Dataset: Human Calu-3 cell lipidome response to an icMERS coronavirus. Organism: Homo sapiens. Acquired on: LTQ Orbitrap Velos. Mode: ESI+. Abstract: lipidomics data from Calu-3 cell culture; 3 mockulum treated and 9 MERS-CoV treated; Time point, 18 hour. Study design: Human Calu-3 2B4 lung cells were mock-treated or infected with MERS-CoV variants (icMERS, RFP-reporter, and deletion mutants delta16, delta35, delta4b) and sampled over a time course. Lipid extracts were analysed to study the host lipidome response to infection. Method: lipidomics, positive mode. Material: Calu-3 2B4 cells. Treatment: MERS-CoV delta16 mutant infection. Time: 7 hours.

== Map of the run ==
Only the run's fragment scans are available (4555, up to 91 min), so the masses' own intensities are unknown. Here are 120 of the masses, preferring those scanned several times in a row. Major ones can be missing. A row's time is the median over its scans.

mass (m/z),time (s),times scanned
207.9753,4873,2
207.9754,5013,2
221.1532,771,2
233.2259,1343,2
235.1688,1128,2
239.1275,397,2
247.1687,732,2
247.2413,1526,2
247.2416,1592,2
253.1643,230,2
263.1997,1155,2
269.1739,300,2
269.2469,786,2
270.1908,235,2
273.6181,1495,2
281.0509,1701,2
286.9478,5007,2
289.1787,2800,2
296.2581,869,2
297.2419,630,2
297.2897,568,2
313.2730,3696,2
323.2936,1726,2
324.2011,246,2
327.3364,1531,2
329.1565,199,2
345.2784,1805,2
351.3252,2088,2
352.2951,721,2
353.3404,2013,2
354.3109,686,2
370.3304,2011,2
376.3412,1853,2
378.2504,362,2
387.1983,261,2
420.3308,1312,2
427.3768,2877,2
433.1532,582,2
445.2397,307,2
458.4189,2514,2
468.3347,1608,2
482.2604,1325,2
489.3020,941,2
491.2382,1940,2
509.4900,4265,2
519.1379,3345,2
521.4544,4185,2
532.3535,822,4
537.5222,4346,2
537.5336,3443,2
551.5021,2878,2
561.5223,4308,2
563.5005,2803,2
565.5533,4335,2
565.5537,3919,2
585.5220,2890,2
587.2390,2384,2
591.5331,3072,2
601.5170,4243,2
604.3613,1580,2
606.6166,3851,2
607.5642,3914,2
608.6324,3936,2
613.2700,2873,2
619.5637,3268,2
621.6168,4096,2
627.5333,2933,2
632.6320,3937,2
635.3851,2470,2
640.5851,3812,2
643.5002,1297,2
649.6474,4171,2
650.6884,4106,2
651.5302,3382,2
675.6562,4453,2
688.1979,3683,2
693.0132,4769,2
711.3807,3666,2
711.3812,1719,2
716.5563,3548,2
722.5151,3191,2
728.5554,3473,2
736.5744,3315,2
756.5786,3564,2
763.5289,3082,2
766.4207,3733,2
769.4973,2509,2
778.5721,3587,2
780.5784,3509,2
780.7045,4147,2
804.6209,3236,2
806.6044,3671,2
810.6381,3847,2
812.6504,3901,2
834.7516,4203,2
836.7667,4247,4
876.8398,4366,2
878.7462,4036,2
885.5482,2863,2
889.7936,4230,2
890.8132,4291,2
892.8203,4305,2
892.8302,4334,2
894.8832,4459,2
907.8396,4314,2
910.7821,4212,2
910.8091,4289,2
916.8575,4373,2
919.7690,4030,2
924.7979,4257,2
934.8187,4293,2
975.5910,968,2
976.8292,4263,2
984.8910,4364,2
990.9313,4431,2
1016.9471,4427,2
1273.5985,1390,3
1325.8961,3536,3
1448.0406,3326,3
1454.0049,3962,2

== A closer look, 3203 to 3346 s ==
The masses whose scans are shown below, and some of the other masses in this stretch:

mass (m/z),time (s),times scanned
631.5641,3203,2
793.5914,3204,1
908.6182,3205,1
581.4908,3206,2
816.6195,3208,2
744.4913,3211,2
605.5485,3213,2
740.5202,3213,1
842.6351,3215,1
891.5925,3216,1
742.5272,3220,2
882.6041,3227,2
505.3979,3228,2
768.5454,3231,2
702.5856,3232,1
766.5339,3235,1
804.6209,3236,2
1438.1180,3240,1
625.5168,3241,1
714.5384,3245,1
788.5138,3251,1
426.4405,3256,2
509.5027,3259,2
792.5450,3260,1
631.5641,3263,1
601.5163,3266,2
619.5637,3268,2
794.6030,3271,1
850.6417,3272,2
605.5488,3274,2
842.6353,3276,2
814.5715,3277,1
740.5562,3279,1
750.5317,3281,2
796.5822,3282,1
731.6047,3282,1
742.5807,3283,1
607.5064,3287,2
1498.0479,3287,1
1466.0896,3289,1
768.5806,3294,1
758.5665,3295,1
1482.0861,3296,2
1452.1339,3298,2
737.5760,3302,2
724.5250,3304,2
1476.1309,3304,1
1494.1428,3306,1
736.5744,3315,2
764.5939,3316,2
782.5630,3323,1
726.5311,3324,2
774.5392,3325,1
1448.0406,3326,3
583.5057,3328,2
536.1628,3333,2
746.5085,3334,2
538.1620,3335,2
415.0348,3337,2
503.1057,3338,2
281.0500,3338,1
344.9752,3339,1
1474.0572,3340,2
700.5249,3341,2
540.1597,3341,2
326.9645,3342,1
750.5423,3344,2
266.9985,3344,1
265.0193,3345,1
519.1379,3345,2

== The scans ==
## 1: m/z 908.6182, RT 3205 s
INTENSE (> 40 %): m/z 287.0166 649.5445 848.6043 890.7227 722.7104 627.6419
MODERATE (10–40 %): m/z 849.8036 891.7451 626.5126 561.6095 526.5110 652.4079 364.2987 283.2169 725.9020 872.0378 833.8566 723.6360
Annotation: Best ion formula, uncertain: C47H91NO13P+. This scan alone may not settle the call.

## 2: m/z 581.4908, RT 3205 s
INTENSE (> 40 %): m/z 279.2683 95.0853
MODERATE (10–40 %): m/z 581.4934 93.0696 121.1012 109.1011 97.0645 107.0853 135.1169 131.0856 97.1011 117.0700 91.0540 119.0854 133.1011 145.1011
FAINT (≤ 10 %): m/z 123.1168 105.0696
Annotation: Best ion formula, uncertain: C39H65O3+.

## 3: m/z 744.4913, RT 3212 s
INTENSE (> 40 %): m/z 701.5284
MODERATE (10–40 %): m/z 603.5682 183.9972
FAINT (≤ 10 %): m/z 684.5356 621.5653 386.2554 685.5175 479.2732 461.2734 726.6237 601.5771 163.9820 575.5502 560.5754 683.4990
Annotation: Composition C41H72NNaO7P+; not identified further. This scan alone may not settle the call. Some main peaks are unassigned, so the spectrum may be mixed.

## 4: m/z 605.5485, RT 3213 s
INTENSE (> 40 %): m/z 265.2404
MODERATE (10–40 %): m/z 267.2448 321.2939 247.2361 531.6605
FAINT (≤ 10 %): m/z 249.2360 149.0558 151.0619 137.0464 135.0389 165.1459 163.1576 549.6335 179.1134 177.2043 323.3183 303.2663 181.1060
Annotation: Composition C39H73O4+; not identified further. This scan alone may not settle the call.

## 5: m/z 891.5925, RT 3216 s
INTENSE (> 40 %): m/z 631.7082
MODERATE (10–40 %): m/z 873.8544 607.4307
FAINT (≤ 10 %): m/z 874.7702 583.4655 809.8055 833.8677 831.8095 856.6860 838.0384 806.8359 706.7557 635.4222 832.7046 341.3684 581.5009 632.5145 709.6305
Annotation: Best ion formula, uncertain: C47H88O13P+. This ion alone may not settle the call. Some main peaks are unassigned, so the spectrum may be mixed.

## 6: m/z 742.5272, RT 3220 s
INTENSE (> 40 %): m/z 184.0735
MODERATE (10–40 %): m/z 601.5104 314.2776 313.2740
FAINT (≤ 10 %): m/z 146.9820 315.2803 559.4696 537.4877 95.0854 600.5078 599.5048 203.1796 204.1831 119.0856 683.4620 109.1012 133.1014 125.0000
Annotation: Neutral losses: C2H8NO4P to 601.5104. Best ion formula, uncertain: C41H75NO8P+. What was isolated is the M+2 isotope of that ion. (p = 0.70)

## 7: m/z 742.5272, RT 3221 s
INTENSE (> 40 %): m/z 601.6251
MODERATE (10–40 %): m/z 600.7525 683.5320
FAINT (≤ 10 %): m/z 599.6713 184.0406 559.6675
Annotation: Composition C41H75NO8P+; not identified further. What was isolated is the M+2 isotope of that ion.

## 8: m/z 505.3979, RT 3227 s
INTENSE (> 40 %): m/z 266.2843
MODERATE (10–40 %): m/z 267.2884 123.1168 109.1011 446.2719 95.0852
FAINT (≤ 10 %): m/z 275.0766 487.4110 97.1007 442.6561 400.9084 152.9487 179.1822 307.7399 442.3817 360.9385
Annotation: Best ion formula, uncertain: C30H53N2O4+. This scan alone may not settle the call. (p = 0.73)

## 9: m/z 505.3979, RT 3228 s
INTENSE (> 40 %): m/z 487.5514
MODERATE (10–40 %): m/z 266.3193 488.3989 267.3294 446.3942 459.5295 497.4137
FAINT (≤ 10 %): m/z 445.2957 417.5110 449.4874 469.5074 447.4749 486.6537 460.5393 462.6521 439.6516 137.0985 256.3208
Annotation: Best ion formula, uncertain: C30H53N2O4+. This scan alone may not settle the call.

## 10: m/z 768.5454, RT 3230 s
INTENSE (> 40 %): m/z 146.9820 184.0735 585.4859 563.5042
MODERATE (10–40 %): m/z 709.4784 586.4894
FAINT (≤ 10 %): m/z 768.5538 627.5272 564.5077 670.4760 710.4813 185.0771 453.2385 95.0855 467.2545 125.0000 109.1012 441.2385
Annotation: Assigned ions: 709.4784 C38H71NaO8P+, 670.4760 C35H70NNaO7P+, 146.9820 C2H5NaO4P+. Best ion formula, uncertain: C41H80NNaO8P+. (p = 0.74)

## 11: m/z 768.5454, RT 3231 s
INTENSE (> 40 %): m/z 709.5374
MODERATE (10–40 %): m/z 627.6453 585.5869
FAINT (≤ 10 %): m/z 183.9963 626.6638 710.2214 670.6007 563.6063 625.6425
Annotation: Best ion formula, uncertain: C41H80NNaO8P+. (p = 0.73) Likely class: Glycerophospholipids. This scan alone may not settle the call.

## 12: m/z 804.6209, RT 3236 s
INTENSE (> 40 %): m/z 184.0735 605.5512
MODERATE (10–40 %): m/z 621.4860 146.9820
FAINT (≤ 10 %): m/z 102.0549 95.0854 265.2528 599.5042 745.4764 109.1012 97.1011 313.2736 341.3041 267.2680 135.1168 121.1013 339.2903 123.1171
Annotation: Fragments with one fitting formula: 109.1012 C8H13+, 102.0549 C4H8NO2+, 95.0854 C7H11+.

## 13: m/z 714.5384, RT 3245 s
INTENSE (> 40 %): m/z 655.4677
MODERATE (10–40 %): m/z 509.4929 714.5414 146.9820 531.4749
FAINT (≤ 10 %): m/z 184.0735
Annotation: Neutral losses: C3H9N to 655.4677. Probably PC O-30:0, C38H78NO7P, as [M+Na]+. (p = 0.89)

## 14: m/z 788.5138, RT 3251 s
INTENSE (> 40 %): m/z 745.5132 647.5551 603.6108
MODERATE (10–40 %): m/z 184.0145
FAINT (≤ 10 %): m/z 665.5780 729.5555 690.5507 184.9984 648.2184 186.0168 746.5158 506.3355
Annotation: Neutral losses: HNCO to 745.5132. Best ion formula, uncertain: C43H76NNaO8P+. This scan alone may not settle the call. (p = 0.69)

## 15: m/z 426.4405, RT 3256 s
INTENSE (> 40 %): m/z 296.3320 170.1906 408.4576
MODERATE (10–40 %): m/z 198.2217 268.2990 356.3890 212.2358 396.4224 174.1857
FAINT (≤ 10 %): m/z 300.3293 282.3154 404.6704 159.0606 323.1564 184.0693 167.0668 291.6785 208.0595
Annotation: Best ion formula, uncertain: C26H56N3O+. (p = 0.62)

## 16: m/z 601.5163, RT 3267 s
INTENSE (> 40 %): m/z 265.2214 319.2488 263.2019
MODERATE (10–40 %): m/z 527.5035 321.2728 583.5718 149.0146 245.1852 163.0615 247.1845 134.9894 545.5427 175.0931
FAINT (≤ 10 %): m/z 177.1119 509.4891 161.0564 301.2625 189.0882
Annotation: Best ion formula, uncertain: C39H69O4+. This scan alone may not settle the call.

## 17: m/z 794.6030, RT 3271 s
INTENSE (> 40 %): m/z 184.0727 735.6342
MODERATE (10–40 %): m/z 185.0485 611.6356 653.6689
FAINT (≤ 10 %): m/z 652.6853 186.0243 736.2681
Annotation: Lipid: PC O-38:5 (C46H84NO7P, [M+H]+). Only the total of carbons and double bonds is known.

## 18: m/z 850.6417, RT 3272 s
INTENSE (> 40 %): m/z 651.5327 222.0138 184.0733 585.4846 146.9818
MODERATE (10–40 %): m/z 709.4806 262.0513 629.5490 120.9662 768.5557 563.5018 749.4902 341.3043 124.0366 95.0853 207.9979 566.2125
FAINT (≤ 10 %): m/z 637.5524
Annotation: Fragments with one fitting formula: 95.0853 C7H11+.

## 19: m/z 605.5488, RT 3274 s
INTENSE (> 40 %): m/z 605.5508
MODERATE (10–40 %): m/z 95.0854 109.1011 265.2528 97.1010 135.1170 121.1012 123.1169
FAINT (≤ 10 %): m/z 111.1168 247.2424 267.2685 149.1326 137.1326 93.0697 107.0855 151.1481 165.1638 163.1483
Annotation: Composition C39H73O4+; not identified further. (p = 1.00) Likely class: Glycerolipids.

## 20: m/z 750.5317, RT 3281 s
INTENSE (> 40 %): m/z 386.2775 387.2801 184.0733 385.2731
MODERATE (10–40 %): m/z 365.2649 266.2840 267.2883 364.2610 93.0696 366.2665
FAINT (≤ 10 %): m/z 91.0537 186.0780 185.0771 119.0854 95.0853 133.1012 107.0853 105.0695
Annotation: Fragments with one fitting formula: 133.1012 C10H13+, 119.0854 C9H11+, 95.0853 C7H11+, 93.0696 C7H9+, 91.0537 C7H7+.

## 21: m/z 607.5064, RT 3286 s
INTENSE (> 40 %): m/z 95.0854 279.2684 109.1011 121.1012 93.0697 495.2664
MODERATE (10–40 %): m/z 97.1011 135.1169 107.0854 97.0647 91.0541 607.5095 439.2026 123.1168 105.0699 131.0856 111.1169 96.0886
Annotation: Fragments: 279.2684 C19H35O+, 95.0854 C7H11+. Best ion formula, uncertain: C41H67O3+.

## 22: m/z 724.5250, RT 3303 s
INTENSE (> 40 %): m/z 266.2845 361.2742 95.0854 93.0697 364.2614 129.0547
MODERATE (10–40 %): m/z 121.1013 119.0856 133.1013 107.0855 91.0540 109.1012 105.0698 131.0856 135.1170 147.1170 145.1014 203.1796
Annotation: Composition C41H75NO7P+; not identified further. (p = 1.00) Likely class: Glycerophospholipids.

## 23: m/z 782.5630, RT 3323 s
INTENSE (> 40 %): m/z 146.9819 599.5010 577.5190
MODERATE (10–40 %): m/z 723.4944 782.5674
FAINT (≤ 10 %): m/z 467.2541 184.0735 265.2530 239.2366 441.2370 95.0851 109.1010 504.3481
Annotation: Lipid PC 34:1 (C42H82NO8P, [M+Na]+); chains and positions are not fixed. (p = 0.97)

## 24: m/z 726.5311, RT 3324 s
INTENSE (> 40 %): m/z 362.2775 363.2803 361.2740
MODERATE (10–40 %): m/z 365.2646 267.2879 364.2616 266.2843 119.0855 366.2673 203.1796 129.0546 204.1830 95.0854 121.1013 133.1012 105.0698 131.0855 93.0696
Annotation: Best ion formula, uncertain: C41H75NO7P+. What was isolated is the M+2 isotope of that ion. (p = 0.60)

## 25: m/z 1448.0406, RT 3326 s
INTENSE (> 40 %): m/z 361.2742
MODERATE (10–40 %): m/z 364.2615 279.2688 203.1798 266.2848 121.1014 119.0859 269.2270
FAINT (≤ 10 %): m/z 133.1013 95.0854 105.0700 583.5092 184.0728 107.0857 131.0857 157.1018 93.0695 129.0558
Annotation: Probably PE O-36:5, C41H74NO7P, as [2M+H]+. This ion alone may not settle the call. (p = 0.88)

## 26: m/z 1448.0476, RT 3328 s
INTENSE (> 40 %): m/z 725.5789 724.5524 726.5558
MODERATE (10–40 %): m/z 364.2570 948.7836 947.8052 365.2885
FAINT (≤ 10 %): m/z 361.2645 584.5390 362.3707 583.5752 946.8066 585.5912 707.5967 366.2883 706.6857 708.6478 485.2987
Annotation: Composition C82H149N2O14P2+; not identified further. This ion alone may not settle the call. Some main peaks are unassigned, so the spectrum may be mixed.

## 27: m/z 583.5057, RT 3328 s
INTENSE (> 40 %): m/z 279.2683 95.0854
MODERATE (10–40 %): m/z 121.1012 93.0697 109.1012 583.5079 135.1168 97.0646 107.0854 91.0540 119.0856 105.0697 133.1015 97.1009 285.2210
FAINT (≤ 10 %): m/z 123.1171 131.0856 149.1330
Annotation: Fragments: 279.2683 C19H35O+, 95.0854 C7H11+. Best ion formula, uncertain: C39H67O3+. (p = 0.51)

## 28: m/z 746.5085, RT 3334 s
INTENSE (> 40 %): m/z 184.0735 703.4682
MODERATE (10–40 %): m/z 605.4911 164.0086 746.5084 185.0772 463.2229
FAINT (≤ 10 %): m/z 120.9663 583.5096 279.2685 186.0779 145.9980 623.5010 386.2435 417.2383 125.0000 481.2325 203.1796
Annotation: Neutral losses: C2H8NO4P to 605.4911. Assigned product ions: 703.4682 C39H69NaO7P+, 583.5096 C39H67O3+, 463.2229 C23H37NaO6P+, 164.0086 C2H8NNaO4P+. Best ion formula, uncertain: C41H74NNaO7P+. (p = 0.72) Likely class: Glycerophospholipids.

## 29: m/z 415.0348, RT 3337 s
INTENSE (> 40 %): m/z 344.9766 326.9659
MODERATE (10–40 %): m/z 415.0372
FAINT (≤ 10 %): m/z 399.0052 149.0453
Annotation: Likely inorganic or metal-containing ion. (p = 0.80)

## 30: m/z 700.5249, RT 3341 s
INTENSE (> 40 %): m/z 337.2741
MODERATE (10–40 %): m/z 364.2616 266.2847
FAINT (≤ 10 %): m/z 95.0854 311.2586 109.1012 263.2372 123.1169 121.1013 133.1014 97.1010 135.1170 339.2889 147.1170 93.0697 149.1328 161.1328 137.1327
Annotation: [M+H]+ of PE O-34:3, C39H74NO7P; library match, given at the level the spectrum supports. Class: ether phosphatidylethanolamine.

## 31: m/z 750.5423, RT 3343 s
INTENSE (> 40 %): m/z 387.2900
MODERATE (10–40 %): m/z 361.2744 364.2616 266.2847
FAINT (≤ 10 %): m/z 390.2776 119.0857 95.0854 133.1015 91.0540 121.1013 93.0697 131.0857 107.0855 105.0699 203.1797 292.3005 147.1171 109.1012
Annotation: Composition C43H77NO7P+; not identified further. (p = 1.00) Likely class: Glycerophospholipids.

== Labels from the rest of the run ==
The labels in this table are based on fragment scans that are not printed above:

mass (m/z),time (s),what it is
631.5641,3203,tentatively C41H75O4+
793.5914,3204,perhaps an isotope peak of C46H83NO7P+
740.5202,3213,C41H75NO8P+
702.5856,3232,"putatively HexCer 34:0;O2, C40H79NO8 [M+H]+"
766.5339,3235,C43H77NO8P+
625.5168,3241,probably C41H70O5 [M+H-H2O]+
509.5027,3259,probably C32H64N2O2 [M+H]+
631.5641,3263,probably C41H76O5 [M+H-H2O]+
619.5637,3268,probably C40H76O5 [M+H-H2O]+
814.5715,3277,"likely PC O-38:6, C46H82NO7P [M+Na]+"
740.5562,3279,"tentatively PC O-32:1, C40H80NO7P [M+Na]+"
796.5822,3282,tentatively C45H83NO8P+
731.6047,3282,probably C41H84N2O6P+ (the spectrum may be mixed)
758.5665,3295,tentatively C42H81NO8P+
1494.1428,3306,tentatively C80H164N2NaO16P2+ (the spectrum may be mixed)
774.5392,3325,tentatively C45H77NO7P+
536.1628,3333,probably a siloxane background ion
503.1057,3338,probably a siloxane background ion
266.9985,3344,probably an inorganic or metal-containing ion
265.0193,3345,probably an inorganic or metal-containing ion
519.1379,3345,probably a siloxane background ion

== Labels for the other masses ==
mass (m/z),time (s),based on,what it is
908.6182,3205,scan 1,tentatively C47H91NO13P+
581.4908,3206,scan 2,tentatively C39H65O3+
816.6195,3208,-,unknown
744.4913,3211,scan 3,probably C41H72NNaO7P+ (the spectrum may be mixed)
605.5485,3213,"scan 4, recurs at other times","probably C39H73O4+ (perhaps background, or a peak's tail)"
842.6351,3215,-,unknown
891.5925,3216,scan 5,tentatively C47H88O13P+ (the spectrum may be mixed)
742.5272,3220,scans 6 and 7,perhaps an isotope peak of C41H75NO8P+
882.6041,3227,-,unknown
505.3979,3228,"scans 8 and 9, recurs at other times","tentatively C30H53N2O4+ (perhaps background, or a peak's tail)"
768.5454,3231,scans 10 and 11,tentatively C41H80NNaO8P+
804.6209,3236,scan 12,unknown
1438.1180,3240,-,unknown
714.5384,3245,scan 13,"likely PC O-30:0, C38H78NO7P [M+Na]+"
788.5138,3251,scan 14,tentatively C43H76NNaO8P+
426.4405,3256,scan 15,tentatively C26H56N3O+
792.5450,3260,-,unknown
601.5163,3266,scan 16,tentatively C39H69O4+
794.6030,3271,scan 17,"PC O-38:5, C46H84NO7P [M+H]+"
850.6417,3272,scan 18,unknown
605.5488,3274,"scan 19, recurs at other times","C39H73O4+ (perhaps background, or a peak's tail)"
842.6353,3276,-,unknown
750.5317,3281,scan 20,unknown
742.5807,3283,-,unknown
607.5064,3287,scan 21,tentatively C41H67O3+
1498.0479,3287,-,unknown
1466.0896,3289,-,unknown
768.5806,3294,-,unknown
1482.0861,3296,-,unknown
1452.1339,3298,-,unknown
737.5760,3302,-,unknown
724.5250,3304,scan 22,C41H75NO7P+
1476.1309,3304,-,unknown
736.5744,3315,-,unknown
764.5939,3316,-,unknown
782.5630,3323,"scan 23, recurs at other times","PC 34:1, C42H82NO8P [M+Na]+ (perhaps background, or a peak's tail)"
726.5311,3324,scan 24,perhaps an isotope peak of C41H75NO7P+
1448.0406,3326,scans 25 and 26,"likely PE O-36:5, C41H74NO7P [2M+H]+"
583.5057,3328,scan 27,tentatively C39H67O3+
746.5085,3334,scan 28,tentatively C41H74NNaO7P+
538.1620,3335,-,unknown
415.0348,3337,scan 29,probably an inorganic or metal-containing ion
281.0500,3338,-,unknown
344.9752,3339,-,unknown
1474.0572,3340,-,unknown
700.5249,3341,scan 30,"putatively PE O-34:3, C39H74NO7P [M+H]+"
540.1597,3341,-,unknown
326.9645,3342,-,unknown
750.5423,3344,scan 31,C43H77NO7P+